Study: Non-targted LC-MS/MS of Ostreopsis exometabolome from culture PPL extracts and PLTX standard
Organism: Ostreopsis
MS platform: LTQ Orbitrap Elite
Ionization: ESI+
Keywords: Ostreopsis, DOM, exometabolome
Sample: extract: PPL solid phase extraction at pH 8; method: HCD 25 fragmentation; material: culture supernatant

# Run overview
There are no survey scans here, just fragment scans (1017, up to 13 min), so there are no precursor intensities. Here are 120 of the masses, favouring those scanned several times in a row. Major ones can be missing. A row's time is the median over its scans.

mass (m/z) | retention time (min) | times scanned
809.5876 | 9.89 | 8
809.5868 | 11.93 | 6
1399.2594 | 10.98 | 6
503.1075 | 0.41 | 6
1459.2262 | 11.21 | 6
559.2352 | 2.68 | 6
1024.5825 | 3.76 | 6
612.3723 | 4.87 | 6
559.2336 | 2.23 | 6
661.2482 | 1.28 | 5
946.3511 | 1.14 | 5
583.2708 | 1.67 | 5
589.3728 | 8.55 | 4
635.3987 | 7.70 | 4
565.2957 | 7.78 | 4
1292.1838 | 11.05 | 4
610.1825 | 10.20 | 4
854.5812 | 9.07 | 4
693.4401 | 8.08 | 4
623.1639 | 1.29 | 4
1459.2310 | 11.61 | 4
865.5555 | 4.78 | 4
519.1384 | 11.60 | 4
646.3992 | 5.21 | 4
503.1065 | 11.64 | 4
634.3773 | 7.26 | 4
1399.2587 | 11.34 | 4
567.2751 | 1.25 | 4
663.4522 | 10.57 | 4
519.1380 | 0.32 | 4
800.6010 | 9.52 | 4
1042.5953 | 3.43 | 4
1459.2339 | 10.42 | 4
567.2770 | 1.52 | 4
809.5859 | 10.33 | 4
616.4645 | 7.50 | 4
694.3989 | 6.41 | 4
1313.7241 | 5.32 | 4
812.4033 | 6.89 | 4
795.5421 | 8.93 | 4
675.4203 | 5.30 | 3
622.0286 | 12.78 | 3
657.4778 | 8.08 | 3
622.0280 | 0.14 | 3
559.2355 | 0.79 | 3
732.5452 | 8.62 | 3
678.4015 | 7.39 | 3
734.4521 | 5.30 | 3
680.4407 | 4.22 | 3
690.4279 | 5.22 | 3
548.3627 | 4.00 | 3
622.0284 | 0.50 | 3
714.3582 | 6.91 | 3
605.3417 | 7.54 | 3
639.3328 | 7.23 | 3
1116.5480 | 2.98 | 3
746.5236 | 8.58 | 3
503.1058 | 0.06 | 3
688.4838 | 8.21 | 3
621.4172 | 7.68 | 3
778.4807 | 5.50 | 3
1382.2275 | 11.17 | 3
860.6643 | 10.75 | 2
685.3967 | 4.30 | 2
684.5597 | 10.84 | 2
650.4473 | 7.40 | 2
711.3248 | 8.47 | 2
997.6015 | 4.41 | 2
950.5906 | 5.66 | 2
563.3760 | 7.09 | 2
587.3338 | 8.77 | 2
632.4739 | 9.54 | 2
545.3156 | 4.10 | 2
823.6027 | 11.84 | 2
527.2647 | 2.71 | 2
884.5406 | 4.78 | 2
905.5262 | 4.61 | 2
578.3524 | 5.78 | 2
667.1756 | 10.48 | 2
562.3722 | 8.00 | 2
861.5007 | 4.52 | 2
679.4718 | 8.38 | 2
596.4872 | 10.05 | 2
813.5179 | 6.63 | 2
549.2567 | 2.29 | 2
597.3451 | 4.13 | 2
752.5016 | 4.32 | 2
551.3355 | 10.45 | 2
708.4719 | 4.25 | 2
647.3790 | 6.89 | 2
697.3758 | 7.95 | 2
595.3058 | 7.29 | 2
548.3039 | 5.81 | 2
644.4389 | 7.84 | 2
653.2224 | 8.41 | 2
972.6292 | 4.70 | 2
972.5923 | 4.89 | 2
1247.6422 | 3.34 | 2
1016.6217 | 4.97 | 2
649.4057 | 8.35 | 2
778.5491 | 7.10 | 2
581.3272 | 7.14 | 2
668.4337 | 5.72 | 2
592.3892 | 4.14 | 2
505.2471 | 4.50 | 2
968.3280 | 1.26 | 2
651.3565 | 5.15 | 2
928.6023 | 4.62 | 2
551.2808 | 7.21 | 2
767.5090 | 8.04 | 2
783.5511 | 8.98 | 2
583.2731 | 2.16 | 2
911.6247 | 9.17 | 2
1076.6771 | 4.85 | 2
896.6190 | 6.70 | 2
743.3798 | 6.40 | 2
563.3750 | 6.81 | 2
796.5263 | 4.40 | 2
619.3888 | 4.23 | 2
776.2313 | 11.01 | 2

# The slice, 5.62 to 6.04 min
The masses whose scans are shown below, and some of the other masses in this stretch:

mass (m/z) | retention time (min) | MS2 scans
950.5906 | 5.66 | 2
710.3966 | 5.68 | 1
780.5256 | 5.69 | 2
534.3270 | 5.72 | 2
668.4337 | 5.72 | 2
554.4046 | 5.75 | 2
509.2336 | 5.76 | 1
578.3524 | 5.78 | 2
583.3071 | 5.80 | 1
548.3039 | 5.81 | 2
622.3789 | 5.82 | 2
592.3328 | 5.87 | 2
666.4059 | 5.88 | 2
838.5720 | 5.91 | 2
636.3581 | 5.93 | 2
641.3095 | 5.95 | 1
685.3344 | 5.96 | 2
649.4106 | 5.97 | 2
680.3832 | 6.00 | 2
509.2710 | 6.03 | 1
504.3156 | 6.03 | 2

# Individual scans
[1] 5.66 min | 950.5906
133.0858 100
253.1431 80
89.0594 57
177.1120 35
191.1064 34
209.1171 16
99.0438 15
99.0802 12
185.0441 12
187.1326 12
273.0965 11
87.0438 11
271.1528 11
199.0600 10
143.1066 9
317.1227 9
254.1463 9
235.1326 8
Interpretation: Low-mass fragments fit 143.1066 C8H15O2+, 89.0594 C4H9O2+, 87.0438 C4H7O2+.

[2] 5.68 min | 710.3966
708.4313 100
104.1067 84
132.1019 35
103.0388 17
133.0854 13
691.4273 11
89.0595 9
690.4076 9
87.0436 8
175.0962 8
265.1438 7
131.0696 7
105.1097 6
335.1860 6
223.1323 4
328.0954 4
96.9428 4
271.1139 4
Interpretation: Low-mass fragments fit 132.1019 C6H14NO2+, 104.1067 C5H14NO+, 103.0388 C4H7O3+, 89.0595 C4H9O2+, 87.0436 C4H7O2+.

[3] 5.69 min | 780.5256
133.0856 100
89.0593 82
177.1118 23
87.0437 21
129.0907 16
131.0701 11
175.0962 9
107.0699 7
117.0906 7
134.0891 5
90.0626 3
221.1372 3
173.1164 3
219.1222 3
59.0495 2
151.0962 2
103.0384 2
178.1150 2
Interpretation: Tentative composition C36H78NO16+. Estimated probability 0.65.
Assigned peaks: 87.0437 C4H7O2+; 89.0593 C4H9O2+; 107.0699 C4H11O3+; 117.0906 C6H13O2+; 129.0907 C7H13O2+; 131.0701 C6H11O3+; 175.0962 C8H15O4+; 177.1118 C8H17O4+

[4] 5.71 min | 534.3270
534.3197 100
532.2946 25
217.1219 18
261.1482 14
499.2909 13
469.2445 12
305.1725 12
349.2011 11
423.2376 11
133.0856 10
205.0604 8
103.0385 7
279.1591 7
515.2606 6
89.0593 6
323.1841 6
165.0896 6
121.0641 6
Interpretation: Neutral losses: H2O + NH3 to 499.2909. Low-mass fragments fit 103.0385 C4H7O3+, 89.0593 C4H9O2+.

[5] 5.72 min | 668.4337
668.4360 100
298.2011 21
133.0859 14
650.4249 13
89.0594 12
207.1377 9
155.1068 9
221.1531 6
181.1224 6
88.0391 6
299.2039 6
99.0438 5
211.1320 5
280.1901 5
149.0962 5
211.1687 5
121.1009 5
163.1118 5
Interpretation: Likely formula C36H61NO10 ([M+H]+, ion C36H62NO10+). A better scan would help confirm this. Estimated probability 0.72.
Assigned peaks: 88.0391 C3H6NO2+; 99.0438 C5H7O2+; 121.1009 C9H13+; 149.0962 C10H13O+; 155.1068 C9H15O2+; 163.1118 C11H15O+; 181.1224 C11H17O2+; 207.1377 C13H19O2+; 211.1320 C12H19O3+; 211.1687 C13H23O2+; 221.1531 C14H21O2+; 280.1901 C16H26NO3+; 298.2011 C16H28NO4+; 650.4249 C36H60NO9+; 668.4360 precursor

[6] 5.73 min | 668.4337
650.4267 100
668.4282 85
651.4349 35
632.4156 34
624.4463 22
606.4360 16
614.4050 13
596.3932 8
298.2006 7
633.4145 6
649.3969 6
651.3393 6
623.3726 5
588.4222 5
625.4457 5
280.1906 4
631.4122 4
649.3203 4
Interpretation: Likely formula C36H61NO10 ([M+H]+, ion C36H62NO10+). Estimated probability 0.76.
Assigned peaks: 280.1906 C16H26NO3+; 298.2006 C16H28NO4+; 596.3932 C36H54NO6+; 606.4360 C35H60NO7+; 614.4050 C36H56NO7+; 624.4463 C35H62NO8+; 632.4156 C36H58NO8+; 650.4267 C36H60NO9+; 651.4349 C36H61NO9+•; 668.4282 precursor

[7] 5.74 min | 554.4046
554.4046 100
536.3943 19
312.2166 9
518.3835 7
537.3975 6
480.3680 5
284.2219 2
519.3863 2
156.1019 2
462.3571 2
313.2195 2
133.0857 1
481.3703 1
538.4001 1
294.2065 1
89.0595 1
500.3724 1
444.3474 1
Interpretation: Likely formula C31H55NO7 ([M+H]+, ion C31H56NO7+). Estimated probability 0.74.
Assigned peaks: 156.1019 C8H14NO2+; 284.2219 C16H30NO3+; 294.2065 C17H28NO3+; 312.2166 C17H30NO4+; 462.3571 C28H48NO4+; 480.3680 C28H50NO5+; 500.3724 C31H50NO4+; 518.3835 C31H52NO5+; 536.3943 C31H54NO6+; 554.4046 precursor

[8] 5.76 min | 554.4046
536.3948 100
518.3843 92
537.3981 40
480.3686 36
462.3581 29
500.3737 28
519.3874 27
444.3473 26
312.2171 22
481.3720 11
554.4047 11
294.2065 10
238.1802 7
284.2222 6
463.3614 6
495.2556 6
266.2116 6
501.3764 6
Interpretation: Likely formula C31H55NO7 ([M+H]+, ion C31H56NO7+). Estimated probability 0.73.
Assigned peaks: 238.1802 C14H24NO2+; 266.2116 C16H28NO2+; 284.2222 C16H30NO3+; 294.2065 C17H28NO3+; 312.2171 C17H30NO4+; 444.3473 C28H46NO3+; 462.3581 C28H48NO4+; 480.3686 C28H50NO5+; 500.3737 C31H50NO4+; 518.3843 C31H52NO5+; 536.3948 C31H54NO6+; 554.4047 precursor

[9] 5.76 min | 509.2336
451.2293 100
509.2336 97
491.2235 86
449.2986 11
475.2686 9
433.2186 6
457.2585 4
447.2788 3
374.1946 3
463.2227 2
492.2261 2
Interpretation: Ranked ion formulas (unconfirmed): C21H37N2O12+ 0.65. Top candidate: [M+H]+ of C21H36N2O12. If C21H37N2O12+: fragments: 491.2235 C21H35N2O11+, 451.2293 C19H35N2O10+, 433.2186 C19H33N2O9+. Neutral losses: H2O to 491.2235.

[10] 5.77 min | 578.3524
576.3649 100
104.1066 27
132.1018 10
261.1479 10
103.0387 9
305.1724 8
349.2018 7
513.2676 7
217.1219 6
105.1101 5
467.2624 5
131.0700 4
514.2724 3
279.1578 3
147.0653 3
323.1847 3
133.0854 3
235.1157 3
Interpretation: Low-mass fragments fit 132.1018 C6H14NO2+, 104.1066 C5H14NO+, 103.0387 C4H7O3+.

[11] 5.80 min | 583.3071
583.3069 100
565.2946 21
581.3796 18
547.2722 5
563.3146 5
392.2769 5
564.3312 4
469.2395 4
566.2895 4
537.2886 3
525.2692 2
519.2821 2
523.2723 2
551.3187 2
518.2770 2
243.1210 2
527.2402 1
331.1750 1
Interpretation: Tentative composition C38H39N4O2+.

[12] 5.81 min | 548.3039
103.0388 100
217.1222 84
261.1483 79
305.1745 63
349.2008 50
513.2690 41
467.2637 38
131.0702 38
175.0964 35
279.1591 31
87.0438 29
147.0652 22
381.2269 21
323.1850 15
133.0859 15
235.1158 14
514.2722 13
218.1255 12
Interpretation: Likely formula C26H42O11 ([M+NH4]+, ion C26H46NO11+). Estimated probability 0.95.
Assigned peaks: 87.0438 C4H7O2+; 103.0388 C4H7O3+; 131.0702 C6H11O3+; 147.0652 C6H11O4+; 175.0964 C8H15O4+; 217.1222 C14H17O2+; 261.1483 C16H21O3+; 279.1591 C16H23O4+; 323.1850 C18H27O5+; 381.2269 C21H33O6+; 467.2637 C25H39O8+; 513.2690 C26H41O10+

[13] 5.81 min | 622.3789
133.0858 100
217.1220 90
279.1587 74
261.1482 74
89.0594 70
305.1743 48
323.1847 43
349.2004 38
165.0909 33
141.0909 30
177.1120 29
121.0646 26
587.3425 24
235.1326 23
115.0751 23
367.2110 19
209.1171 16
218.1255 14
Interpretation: Likely formula C30H52O12 ([M+NH4]+, ion C30H56NO12+). Estimated probability 0.89.
Assigned peaks: 89.0594 C4H9O2+; 115.0751 C6H11O2+; 121.0646 C8H9O+; 141.0909 C8H13O2+; 165.0909 C10H13O2+; 177.1120 C8H17O4+; 209.1171 C12H17O3+; 217.1220 C14H17O2+; 235.1326 C14H19O3+; 261.1482 C16H21O3+; 279.1587 C16H23O4+; 305.1743 C18H25O4+; 323.1847 C18H27O5+; 587.3425 C30H51O11+

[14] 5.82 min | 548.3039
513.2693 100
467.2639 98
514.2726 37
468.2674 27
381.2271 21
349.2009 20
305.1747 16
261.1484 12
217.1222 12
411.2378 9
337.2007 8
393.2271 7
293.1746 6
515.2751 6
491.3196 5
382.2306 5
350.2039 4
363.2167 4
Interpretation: Likely formula C26H42O11 ([M+NH4]+, ion C26H46NO11+). A better scan would help confirm this. Estimated probability 0.92.
Assigned peaks: 217.1222 C14H17O2+; 261.1484 C16H21O3+; 293.1746 C17H25O4+; 337.2007 C19H29O5+; 381.2271 C21H33O6+; 411.2378 C22H35O7+; 467.2639 C25H39O8+; 513.2693 C26H41O10+

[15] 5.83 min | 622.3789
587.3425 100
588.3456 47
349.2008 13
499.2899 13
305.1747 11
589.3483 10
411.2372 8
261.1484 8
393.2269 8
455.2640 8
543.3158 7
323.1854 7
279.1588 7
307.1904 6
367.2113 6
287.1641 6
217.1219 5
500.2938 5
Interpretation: Likely formula C30H52O12 ([M+NH4]+, ion C30H56NO12+). A better scan would help confirm this. Estimated probability 0.86.
Assigned peaks: 217.1219 C14H17O2+; 261.1484 C16H21O3+; 279.1588 C16H23O4+; 287.1641 C18H23O3+; 305.1747 C18H25O4+; 307.1904 C18H27O4+; 323.1854 C18H27O5+; 543.3158 C28H47O10+; 587.3425 C30H51O11+

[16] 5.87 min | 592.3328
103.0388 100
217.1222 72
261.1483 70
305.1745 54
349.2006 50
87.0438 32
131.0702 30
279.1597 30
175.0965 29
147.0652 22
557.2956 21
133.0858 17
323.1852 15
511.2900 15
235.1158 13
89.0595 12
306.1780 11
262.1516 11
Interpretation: Likely formula C28H46O12 ([M+NH4]+, ion C28H50NO12+). Estimated probability 0.99.
Assigned peaks: 87.0438 C4H7O2+; 89.0595 C4H9O2+; 103.0388 C4H7O3+; 131.0702 C6H11O3+; 147.0652 C6H11O4+; 175.0965 C8H15O4+; 217.1222 C14H17O2+; 261.1483 C16H21O3+; 279.1597 C16H23O4+; 305.1745 C18H25O4+; 323.1852 C18H27O5+; 511.2900 C27H43O9+; 557.2956 C28H45O11+

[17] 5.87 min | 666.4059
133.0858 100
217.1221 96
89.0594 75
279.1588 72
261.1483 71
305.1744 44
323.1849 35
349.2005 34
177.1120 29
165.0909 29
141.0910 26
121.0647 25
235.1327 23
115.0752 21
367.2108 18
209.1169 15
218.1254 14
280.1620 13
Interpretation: Tentative composition C32H60NO13+. Estimated probability 0.51.
Assigned peaks: 89.0594 C4H9O2+; 115.0752 C6H11O2+; 121.0647 C8H9O+; 141.0910 C8H13O2+; 165.0909 C10H13O2+; 177.1120 C8H17O4+; 209.1169 C12H17O3+; 217.1221 C14H17O2+; 235.1327 C14H19O3+; 261.1483 C16H21O3+; 279.1588 C16H23O4+; 305.1744 C18H25O4+; 323.1849 C18H27O5+; 349.2005 C20H29O5+

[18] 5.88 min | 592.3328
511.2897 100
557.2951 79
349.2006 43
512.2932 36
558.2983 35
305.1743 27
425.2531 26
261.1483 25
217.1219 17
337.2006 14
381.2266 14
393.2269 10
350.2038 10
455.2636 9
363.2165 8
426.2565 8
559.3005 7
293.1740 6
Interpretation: Likely formula C28H46O12 ([M+NH4]+, ion C28H50NO12+). A better scan would help confirm this. Estimated probability 0.93.
Assigned peaks: 217.1219 C14H17O2+; 261.1483 C16H21O3+; 293.1740 C17H25O4+; 305.1743 C18H25O4+; 337.2006 C19H29O5+; 381.2266 C21H33O6+; 425.2531 C23H37O7+; 455.2636 C24H39O8+; 511.2897 C27H43O9+; 557.2951 C28H45O11+

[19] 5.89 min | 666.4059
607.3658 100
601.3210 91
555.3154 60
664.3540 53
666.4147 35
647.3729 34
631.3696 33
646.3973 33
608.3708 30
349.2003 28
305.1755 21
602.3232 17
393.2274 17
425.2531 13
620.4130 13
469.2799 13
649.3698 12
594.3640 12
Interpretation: Neutral losses: HF to 646.3973, H2O + NH3 to 631.3696.

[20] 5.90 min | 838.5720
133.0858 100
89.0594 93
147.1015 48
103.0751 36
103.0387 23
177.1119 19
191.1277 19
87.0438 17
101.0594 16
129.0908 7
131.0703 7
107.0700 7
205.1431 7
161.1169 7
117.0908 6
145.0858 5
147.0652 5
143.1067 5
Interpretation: Low-mass fragments fit 161.1169 C8H17O3+, 147.1015 C7H15O3+, 131.0703 C6H11O3+, 129.0908 C7H13O2+, 117.0908 C6H13O2+, 107.0700 C4H11O3+, 103.0387 C4H7O3+, 89.0594 C4H9O2+, 87.0438 C4H7O2+.

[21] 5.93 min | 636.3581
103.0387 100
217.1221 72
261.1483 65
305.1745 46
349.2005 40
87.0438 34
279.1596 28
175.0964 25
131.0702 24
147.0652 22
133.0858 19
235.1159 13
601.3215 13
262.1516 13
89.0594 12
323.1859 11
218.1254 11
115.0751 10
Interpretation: Likely formula C30H50O13 ([M+NH4]+, ion C30H54NO13+). Estimated probability 0.98.
Assigned peaks: 87.0438 C4H7O2+; 89.0594 C4H9O2+; 103.0387 C4H7O3+; 115.0751 C6H11O2+; 131.0702 C6H11O3+; 147.0652 C6H11O4+; 175.0964 C8H15O4+; 217.1221 C14H17O2+; 261.1483 C16H21O3+; 279.1596 C16H23O4+; 305.1745 C18H25O4+; 323.1859 C18H27O5+; 349.2005 C20H29O5+; 601.3215 C30H49O12+

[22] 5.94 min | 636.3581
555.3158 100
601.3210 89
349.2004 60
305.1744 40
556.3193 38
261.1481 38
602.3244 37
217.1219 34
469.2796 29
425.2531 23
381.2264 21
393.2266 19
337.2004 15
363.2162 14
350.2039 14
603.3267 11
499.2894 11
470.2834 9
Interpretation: Likely formula C30H50O13 ([M+NH4]+, ion C30H54NO13+). A better scan would help confirm this. Estimated probability 0.92.
Assigned peaks: 217.1219 C14H17O2+; 261.1481 C16H21O3+; 305.1744 C18H25O4+; 337.2004 C19H29O5+; 349.2004 C20H29O5+; 381.2264 C21H33O6+; 425.2531 C23H37O7+; 469.2796 C25H41O8+; 499.2894 C26H43O9+; 555.3158 C29H47O10+; 601.3210 C30H49O12+

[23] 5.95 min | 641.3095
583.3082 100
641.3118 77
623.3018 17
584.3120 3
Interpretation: Ranked ion formulas (unconfirmed): C27H49N2O15+ 0.09.

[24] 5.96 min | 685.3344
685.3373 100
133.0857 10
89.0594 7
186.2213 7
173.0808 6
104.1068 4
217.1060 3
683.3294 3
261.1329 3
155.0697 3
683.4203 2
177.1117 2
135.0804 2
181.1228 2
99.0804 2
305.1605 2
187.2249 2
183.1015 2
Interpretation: Low-mass fragments fit 135.0804 C9H11O+, 104.1068 C5H14NO+, 99.0804 C6H11O+, 89.0594 C4H9O2+.

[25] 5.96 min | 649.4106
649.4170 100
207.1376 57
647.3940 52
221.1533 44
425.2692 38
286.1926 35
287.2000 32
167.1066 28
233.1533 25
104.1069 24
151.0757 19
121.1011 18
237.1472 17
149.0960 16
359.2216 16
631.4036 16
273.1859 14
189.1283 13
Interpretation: Low-mass fragments fit 151.0757 C9H11O2+, 149.0960 C10H13O+, 121.1011 C9H13+, 104.1069 C5H14NO+.

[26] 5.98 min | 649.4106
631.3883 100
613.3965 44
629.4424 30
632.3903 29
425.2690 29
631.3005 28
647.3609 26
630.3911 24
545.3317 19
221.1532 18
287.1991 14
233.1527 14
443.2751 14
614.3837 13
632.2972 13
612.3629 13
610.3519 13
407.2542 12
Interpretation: Tentative composition C40H57O7+. Some main peaks are unassigned, so the spectrum may be mixed.

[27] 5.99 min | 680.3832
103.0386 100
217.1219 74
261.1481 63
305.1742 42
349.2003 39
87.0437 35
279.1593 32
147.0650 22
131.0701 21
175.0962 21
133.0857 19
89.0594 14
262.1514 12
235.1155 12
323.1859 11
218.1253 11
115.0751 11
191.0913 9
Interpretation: Likely formula C32H54O14 ([M+NH4]+, ion C32H58NO14+). Estimated probability 0.97.
Assigned peaks: 87.0437 C4H7O2+; 89.0594 C4H9O2+; 103.0386 C4H7O3+; 115.0751 C6H11O2+; 131.0701 C6H11O3+; 147.0650 C6H11O4+; 175.0962 C8H15O4+; 191.0913 C8H15O5+; 217.1219 C14H17O2+; 261.1481 C16H21O3+; 279.1593 C16H23O4+; 305.1742 C18H25O4+; 323.1859 C18H27O5+; 349.2003 C20H29O5+

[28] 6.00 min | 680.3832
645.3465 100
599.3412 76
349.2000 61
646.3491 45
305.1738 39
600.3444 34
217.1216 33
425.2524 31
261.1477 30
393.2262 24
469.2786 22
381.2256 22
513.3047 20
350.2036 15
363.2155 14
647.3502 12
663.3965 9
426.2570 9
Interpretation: Likely formula C32H54O14 ([M+NH4]+, ion C32H58NO14+). A better scan would help confirm this. Estimated probability 0.92.
Assigned peaks: 217.1216 C14H17O2+; 261.1477 C16H21O3+; 305.1738 C18H25O4+; 349.2000 C20H29O5+; 363.2155 C21H31O5+; 381.2256 C21H33O6+; 425.2524 C23H37O7+; 469.2786 C25H41O8+; 513.3047 C27H45O9+; 599.3412 C31H51O11+; 645.3465 C32H53O13+

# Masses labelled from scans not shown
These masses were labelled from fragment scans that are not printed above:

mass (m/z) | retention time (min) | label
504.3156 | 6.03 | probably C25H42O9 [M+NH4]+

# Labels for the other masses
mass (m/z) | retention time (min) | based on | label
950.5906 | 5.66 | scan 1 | no label
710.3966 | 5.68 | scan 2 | no label
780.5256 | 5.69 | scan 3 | tentatively C36H78NO16+
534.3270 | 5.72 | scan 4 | no label
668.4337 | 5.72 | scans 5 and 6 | probably C36H61NO10 [M+H]+
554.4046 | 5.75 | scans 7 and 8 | probably C31H55NO7 [M+H]+
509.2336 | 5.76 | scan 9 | no label
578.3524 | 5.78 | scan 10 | no label
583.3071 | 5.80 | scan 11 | tentatively C38H39N4O2+
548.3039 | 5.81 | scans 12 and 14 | probably C26H42O11 [M+NH4]+
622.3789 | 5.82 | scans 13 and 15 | probably C30H52O12 [M+NH4]+
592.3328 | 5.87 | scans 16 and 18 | probably C28H46O12 [M+NH4]+
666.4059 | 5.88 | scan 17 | tentatively C32H60NO13+
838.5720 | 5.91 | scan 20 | no label
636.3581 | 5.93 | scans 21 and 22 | probably C30H50O13 [M+NH4]+
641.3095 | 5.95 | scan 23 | no label
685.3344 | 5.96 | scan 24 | no label
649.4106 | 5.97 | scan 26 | tentatively C40H57O7+ (the spectrum may be mixed)
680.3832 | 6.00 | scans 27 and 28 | probably C32H54O14 [M+NH4]+
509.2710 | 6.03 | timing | probably [M+Na]+ of the molecule that gives 504.3156 (C25H42O9)

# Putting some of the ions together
- At 6.03 min, 2 masses probably come from one molecule, C25H42O9: 504.3156 [M+NH4]+ and 509.2710 [M+Na]+.